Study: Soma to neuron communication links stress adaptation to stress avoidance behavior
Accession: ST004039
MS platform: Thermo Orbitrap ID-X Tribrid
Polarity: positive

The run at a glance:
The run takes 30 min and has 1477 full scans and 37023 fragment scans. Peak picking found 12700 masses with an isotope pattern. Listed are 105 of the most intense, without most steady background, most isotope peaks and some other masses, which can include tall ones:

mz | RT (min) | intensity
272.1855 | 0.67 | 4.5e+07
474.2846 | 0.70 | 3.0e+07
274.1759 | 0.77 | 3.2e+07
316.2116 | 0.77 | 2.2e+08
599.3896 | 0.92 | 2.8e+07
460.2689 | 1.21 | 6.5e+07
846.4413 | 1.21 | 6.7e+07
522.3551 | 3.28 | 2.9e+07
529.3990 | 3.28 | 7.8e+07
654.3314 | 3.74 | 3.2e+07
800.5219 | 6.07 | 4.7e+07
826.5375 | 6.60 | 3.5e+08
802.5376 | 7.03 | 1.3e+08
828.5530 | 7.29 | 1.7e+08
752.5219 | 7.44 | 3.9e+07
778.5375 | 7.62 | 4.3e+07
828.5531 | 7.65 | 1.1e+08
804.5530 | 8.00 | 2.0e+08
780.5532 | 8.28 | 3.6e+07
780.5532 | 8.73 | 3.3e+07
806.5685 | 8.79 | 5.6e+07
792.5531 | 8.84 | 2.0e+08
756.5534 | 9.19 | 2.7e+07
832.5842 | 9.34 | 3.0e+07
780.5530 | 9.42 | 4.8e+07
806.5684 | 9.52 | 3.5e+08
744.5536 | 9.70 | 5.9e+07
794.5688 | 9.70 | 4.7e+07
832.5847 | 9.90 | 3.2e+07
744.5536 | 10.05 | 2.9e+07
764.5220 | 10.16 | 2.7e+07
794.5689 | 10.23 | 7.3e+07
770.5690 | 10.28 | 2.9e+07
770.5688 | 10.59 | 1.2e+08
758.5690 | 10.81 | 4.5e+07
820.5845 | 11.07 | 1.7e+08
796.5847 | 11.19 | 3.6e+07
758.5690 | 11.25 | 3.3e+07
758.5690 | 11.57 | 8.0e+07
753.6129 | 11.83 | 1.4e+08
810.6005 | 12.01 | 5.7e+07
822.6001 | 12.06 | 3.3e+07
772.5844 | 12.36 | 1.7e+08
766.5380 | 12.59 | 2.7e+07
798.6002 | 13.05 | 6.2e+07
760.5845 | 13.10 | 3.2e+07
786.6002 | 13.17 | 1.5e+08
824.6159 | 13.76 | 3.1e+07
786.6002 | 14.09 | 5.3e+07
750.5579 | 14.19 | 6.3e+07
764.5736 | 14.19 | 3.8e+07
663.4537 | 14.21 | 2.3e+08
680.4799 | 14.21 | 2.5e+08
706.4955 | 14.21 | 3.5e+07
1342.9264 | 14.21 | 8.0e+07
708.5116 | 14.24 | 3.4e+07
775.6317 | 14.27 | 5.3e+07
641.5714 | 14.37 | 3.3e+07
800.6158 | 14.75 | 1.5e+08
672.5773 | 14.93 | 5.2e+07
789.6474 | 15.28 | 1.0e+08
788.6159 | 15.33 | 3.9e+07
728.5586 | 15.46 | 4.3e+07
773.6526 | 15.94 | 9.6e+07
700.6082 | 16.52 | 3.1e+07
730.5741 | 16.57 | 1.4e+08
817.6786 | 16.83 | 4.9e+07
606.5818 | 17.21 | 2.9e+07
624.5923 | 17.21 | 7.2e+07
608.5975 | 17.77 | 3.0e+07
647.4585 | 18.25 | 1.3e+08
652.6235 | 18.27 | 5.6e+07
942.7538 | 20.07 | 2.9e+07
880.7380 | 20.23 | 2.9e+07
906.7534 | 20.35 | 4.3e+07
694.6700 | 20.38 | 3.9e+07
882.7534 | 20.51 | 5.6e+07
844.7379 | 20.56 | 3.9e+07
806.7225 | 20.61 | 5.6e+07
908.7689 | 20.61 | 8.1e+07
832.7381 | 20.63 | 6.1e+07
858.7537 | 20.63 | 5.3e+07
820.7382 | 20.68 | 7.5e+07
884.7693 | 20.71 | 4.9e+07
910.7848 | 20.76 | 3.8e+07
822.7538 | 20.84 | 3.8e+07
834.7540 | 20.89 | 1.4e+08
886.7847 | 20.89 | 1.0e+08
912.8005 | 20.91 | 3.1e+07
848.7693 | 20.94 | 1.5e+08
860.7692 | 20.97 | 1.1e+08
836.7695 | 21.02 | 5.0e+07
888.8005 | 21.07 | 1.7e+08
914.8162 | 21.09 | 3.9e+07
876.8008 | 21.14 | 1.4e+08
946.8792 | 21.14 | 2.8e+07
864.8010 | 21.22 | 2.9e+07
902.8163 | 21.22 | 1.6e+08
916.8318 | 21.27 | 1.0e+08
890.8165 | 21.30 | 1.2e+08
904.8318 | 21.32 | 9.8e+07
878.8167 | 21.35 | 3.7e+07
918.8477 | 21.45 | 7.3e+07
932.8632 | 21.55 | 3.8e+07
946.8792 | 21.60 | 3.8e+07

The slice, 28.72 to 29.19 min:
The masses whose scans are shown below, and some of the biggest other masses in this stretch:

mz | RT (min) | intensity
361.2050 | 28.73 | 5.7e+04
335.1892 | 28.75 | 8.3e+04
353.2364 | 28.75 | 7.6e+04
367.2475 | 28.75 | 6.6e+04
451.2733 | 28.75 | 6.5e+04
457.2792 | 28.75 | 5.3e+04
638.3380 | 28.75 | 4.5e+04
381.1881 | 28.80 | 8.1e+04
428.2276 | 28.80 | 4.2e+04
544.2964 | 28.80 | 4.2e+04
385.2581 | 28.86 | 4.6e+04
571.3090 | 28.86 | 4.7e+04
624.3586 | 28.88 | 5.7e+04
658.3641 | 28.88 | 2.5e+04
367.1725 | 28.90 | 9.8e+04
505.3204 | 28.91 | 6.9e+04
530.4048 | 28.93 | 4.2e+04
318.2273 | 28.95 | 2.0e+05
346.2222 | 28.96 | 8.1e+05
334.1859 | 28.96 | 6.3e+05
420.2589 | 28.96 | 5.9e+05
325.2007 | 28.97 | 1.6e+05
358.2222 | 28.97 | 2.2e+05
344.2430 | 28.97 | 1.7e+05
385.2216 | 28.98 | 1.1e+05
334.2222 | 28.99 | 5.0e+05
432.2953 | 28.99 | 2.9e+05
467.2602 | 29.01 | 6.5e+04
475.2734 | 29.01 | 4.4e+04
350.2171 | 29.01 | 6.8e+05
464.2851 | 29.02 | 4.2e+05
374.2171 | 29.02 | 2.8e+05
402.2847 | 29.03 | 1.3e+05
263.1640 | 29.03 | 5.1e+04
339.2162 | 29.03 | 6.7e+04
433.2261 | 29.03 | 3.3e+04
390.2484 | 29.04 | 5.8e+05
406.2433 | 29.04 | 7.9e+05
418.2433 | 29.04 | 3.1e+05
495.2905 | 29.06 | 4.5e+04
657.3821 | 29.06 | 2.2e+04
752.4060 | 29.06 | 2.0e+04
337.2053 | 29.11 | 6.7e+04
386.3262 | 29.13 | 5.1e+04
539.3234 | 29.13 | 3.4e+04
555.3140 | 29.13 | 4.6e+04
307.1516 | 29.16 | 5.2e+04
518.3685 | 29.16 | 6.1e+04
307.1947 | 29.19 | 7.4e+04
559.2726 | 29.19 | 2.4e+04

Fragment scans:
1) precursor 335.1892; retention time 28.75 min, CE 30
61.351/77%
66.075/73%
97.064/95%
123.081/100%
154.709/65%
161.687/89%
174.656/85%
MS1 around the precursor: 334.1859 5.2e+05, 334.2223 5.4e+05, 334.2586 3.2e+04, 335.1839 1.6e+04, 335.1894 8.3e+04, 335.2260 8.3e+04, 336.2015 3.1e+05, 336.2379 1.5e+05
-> Ion formula C15H28NO7+; adduct and structure open. The selected precursor is its M+1 isotope peak. The spectrum may be mixed.

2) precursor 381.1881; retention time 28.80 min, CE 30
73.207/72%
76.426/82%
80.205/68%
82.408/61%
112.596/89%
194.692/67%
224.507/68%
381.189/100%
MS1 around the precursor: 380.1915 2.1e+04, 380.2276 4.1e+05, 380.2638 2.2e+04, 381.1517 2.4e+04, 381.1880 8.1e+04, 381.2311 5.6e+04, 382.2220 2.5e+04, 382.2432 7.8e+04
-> Ion formula probably C18H30NaO7+. Another ion of the same compound would help confirm this. Much of the strong signal is not assigned to this ion. The spectrum may be mixed.

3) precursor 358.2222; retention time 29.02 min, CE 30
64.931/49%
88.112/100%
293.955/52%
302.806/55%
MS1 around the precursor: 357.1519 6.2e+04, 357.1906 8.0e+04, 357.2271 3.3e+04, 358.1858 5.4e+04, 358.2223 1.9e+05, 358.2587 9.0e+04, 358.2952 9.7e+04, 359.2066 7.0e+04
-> Ion formula probably C18H32NO6+. This scan alone may not settle the call. Much of the strong signal is not assigned to this ion. The spectrum may be mixed.

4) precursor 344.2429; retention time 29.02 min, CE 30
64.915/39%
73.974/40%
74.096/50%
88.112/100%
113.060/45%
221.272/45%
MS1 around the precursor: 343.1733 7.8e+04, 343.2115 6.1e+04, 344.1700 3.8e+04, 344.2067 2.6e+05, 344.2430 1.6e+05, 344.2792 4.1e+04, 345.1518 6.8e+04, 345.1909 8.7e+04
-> Ion formula probably C18H34NO5+. The spectrum may be mixed.
Peak assignments: 113.060 = C6H9O2+ | 88.112 = C5H14N+ | 74.096 = C4H12N+

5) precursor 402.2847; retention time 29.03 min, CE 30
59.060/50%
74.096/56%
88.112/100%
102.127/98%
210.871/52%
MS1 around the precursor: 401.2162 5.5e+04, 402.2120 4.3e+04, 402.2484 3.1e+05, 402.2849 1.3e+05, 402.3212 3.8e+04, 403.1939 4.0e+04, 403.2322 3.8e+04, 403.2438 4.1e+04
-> Ion formula probably C21H40NO6+. This scan alone may not settle the call. The spectrum may be mixed.
Peak assignments: 102.127 = C6H16N+ | 88.112 = C5H14N+ | 74.096 = C4H12N+

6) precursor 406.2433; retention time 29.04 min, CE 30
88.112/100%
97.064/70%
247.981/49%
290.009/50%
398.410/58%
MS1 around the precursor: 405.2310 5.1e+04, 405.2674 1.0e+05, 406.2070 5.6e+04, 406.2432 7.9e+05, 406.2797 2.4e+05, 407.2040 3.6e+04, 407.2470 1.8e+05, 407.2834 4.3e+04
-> Ion formula probably C19H36NO8+. This scan alone may not settle the call.
Peak assignments: 97.064 = C6H9O+

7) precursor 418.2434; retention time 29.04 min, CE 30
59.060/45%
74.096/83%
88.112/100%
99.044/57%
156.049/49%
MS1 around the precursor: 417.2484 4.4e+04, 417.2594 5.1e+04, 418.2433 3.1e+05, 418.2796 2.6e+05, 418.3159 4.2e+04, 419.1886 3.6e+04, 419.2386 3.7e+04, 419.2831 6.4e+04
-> Ion formula probably C20H36NO8+. Another ion of the same compound would help confirm this. The spectrum may be mixed.
Peak assignments: 156.049 = C3H10NO6+ | 99.044 = C5H7O2+ | 88.112 = C5H14N+ | 74.096 = C4H12N+

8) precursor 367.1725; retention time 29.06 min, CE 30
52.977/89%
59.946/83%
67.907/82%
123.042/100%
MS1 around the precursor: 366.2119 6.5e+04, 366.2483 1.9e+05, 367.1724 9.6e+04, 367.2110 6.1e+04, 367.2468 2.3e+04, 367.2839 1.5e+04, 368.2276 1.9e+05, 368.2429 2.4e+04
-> Ion formula C17H28NaO7+; adduct and structure open. Another ion of the same compound would help confirm this. Much of the strong signal is not assigned to this ion. The spectrum may be mixed.

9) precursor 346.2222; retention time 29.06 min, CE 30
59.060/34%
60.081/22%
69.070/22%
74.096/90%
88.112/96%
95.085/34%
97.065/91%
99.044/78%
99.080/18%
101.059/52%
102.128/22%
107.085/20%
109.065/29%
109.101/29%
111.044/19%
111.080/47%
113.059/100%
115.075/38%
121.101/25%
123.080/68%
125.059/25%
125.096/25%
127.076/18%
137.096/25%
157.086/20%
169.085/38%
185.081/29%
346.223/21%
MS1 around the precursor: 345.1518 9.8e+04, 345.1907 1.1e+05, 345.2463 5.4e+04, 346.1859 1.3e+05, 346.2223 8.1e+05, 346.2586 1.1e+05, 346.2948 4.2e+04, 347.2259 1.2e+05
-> Ion formula probably C17H32NO6+. This scan alone may not settle the call.
Peak assignments: 346.223 = C17H32NO6+ (precursor) | 185.081 = C9H13O4+ (C8H19NO2 lost) | 169.085 = C9H13O3+ (C8H19NO3 lost) | 157.086 = C8H13O3+ (C9H19NO3 lost) | 137.096 = C9H13O+ | 127.076 = C7H11O2+ | 125.096 = C8H13O+ | 125.059 = C7H9O2+ | 123.080 = C8H11O+ | 121.101 = C9H13+ | 115.075 = C6H11O2+ | 113.059 = C6H9O2+ | 111.080 = C7H11O+ | 111.044 = C6H7O2+ | 109.101 = C8H13+ | 109.065 = C7H9O+ | 107.085 = C8H11+ | 102.128 = C6H16N+ | 101.059 = C5H9O2+ | 99.080 = C6H11O+ | 99.044 = C5H7O2+ | 97.065 = C6H9O+ | 95.085 = C7H11+ | 88.112 = C5H14N+ | 74.096 = C4H12N+ | 69.070 = C5H9+ | 60.081 = C3H10N+

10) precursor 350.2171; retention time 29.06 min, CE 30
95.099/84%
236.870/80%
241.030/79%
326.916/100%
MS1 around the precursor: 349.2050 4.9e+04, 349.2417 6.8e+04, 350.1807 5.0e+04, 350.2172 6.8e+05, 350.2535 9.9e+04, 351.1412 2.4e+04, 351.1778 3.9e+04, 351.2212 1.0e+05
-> Ion formula probably C16H32NO7+. This scan alone may not settle the call. Much of the strong signal is not assigned to this ion.

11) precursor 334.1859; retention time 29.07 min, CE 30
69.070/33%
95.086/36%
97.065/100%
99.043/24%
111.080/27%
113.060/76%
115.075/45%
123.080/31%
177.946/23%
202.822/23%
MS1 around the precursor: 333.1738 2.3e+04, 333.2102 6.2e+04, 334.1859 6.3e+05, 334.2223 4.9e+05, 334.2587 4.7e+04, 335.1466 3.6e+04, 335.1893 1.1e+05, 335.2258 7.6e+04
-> Ion C15H28NO7+, likely [M+NH4]+ of C15H24O7; structure open. This scan alone may not settle the call.
Peak assignments: 123.080 = C8H11O+ | 115.075 = C6H11O2+ | 113.060 = C6H9O2+ | 111.080 = C7H11O+ | 99.043 = C5H7O2+ | 97.065 = C6H9O+ | 95.086 = C7H11+ | 69.070 = C5H9+

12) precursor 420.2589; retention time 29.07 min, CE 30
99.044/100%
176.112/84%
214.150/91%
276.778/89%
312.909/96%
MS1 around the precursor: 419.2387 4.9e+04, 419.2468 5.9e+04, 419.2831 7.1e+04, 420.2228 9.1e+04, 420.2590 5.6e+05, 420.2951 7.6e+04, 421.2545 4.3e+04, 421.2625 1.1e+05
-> Ion formula probably C20H38NO8+. This scan alone may not settle the call. Much of the strong signal is not assigned to this ion.

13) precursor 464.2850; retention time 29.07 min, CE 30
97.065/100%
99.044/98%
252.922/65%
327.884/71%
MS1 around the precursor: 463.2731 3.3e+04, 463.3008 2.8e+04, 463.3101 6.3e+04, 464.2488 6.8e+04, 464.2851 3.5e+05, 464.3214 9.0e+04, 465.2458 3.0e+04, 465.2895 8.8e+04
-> Ion C22H42NO9+, likely [M+NH4]+ of C22H38O9; structure open. This scan alone may not settle the call.
Peak assignments: 99.044 = C5H7O2+ | 97.065 = C6H9O+

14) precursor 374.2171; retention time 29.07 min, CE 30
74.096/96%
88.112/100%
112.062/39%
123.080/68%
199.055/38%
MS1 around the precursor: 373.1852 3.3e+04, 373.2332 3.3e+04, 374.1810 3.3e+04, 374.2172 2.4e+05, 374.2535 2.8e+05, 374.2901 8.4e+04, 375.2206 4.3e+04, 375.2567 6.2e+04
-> Ion formula probably C18H32NO7+. This scan alone may not settle the call. The spectrum may be mixed.
Peak assignments: 123.080 = C8H11O+ | 88.112 = C5H14N+ | 74.096 = C4H12N+

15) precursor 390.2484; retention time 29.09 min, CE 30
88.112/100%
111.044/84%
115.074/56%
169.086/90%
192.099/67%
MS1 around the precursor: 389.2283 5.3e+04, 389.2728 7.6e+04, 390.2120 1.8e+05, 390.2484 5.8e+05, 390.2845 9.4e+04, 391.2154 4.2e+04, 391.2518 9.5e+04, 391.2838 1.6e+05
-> Ion formula probably C19H36NO7+.
Peak assignments: 169.086 = C9H13O3+ | 115.074 = C6H11O2+ | 111.044 = C6H7O2+ | 88.112 = C5H14N+

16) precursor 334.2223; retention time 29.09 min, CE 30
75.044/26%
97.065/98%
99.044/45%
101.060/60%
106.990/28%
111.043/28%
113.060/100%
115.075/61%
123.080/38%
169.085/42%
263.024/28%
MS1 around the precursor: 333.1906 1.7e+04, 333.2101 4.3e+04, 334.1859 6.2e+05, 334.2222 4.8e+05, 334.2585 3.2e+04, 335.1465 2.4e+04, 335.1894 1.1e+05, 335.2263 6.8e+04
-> Ion C16H32NO6+, likely [M+NH4]+ of C16H28O6; structure open. The spectrum may be mixed.
Peak assignments: 169.085 = C9H13O3+ | 123.080 = C8H11O+ | 115.075 = C6H11O2+ | 113.060 = C6H9O2+ | 111.043 = C6H7O2+ | 101.060 = C5H9O2+ | 99.044 = C5H7O2+ | 97.065 = C6H9O+ | 75.044 = C3H7O2+

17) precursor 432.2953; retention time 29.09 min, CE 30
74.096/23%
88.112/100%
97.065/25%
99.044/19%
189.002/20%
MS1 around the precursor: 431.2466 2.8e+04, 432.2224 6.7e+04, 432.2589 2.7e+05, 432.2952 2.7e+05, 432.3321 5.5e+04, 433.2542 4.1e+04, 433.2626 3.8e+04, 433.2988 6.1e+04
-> Ion formula probably C22H42NO7+. The spectrum may be mixed.
Peak assignments: 189.002 = C6H5O7+ | 99.044 = C5H7O2+ | 97.065 = C6H9O+ | 88.112 = C5H14N+ | 74.096 = C4H12N+

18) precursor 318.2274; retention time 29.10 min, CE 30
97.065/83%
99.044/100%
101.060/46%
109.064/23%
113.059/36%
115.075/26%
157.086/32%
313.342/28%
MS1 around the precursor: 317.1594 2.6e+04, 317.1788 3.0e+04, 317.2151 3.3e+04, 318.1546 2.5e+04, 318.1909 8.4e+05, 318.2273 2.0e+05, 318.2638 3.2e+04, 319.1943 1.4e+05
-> Ion formula probably C16H32NO5+. The spectrum may be mixed.
Peak assignments: 157.086 = C8H13O3+ (C8H19NO2 lost) | 115.075 = C6H11O2+ | 113.059 = C6H9O2+ | 109.064 = C7H9O+ | 101.060 = C5H9O2+ | 99.044 = C5H7O2+ | 97.065 = C6H9O+

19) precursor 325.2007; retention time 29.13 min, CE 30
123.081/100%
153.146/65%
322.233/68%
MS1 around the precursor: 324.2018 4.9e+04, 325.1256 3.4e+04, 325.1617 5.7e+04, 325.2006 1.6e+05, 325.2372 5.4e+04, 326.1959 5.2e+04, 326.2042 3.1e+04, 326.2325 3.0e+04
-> Ion formula C18H29O5+; adduct and structure open. This scan alone may not settle the call. The spectrum may be mixed.

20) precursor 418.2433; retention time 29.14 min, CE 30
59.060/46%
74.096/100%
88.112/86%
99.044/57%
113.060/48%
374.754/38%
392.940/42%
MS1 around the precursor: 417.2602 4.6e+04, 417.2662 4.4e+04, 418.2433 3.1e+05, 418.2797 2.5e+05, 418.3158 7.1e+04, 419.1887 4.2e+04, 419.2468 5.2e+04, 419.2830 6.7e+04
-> Ion formula probably C20H36NO8+. Another ion of the same compound would help confirm this. The spectrum may be mixed.
Peak assignments: 113.060 = C6H9O2+ | 99.044 = C5H7O2+ | 88.112 = C5H14N+ | 74.096 = C4H12N+

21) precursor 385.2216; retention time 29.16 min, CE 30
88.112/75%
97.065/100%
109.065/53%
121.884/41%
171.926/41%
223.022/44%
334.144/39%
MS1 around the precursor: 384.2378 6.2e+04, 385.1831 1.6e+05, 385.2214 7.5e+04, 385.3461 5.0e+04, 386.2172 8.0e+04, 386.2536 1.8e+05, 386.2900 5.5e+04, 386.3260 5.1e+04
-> Ion formula probably C20H33O7+. Another ion of the same compound would help confirm this. Much of the strong signal is not assigned to this ion. The spectrum may be mixed.

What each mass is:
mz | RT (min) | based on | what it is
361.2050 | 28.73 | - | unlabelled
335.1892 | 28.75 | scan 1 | perhaps an isotope peak of C15H28NO7+
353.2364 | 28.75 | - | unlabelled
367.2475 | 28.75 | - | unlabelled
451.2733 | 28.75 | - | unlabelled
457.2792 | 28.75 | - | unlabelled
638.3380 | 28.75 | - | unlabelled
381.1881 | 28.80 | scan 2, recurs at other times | tentatively C18H30NaO7+ (the spectrum may be mixed) (perhaps background, or a peak's tail)
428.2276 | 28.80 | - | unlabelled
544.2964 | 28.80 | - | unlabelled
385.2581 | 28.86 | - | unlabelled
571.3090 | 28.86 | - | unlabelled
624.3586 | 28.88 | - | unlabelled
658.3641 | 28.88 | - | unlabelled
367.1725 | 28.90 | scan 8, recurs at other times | probably C17H28NaO7+ (the spectrum may be mixed) (perhaps background, or a peak's tail)
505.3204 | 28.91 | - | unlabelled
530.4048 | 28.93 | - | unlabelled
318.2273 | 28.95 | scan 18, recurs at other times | tentatively C16H32NO5+ (the spectrum may be mixed) (perhaps background, or a peak's tail)
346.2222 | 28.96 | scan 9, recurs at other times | tentatively C17H32NO6+ (perhaps background, or a peak's tail)
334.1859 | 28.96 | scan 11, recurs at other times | probably C15H24O7 [M+NH4]+ (perhaps background, or a peak's tail)
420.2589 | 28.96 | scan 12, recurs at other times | tentatively C20H38NO8+ (the spectrum may be mixed) (perhaps background, or a peak's tail)
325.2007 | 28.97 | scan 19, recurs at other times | probably C18H29O5+ (the spectrum may be mixed) (perhaps background, or a peak's tail)
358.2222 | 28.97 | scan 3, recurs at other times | tentatively C18H32NO6+ (the spectrum may be mixed) (perhaps background, or a peak's tail)
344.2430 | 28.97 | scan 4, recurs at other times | tentatively C18H34NO5+ (the spectrum may be mixed) (perhaps background, or a peak's tail)
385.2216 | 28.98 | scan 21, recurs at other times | tentatively C20H33O7+ (the spectrum may be mixed) (perhaps background, or a peak's tail)
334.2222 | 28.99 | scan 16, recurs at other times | probably C16H28O6 [M+NH4]+ (the spectrum may be mixed) (perhaps background, or a peak's tail)
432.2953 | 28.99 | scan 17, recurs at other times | tentatively C22H42NO7+ (the spectrum may be mixed) (perhaps background, or a peak's tail)
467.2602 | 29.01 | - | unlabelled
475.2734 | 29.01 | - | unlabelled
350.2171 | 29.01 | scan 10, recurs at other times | tentatively C16H32NO7+ (the spectrum may be mixed) (perhaps background, or a peak's tail)
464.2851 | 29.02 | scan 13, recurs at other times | probably C22H38O9 [M+NH4]+ (perhaps background, or a peak's tail)
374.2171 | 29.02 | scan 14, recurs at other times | tentatively C18H32NO7+ (the spectrum may be mixed) (perhaps background, or a peak's tail)
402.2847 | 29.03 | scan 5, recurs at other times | tentatively C21H40NO6+ (the spectrum may be mixed) (perhaps background, or a peak's tail)
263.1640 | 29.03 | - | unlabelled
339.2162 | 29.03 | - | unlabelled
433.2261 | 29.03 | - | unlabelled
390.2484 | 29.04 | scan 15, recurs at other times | tentatively C19H36NO7+ (perhaps background, or a peak's tail)
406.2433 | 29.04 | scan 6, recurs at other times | tentatively C19H36NO8+ (perhaps background, or a peak's tail)
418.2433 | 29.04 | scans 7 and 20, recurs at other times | tentatively C20H36NO8+ (the spectrum may be mixed) (perhaps background, or a peak's tail)
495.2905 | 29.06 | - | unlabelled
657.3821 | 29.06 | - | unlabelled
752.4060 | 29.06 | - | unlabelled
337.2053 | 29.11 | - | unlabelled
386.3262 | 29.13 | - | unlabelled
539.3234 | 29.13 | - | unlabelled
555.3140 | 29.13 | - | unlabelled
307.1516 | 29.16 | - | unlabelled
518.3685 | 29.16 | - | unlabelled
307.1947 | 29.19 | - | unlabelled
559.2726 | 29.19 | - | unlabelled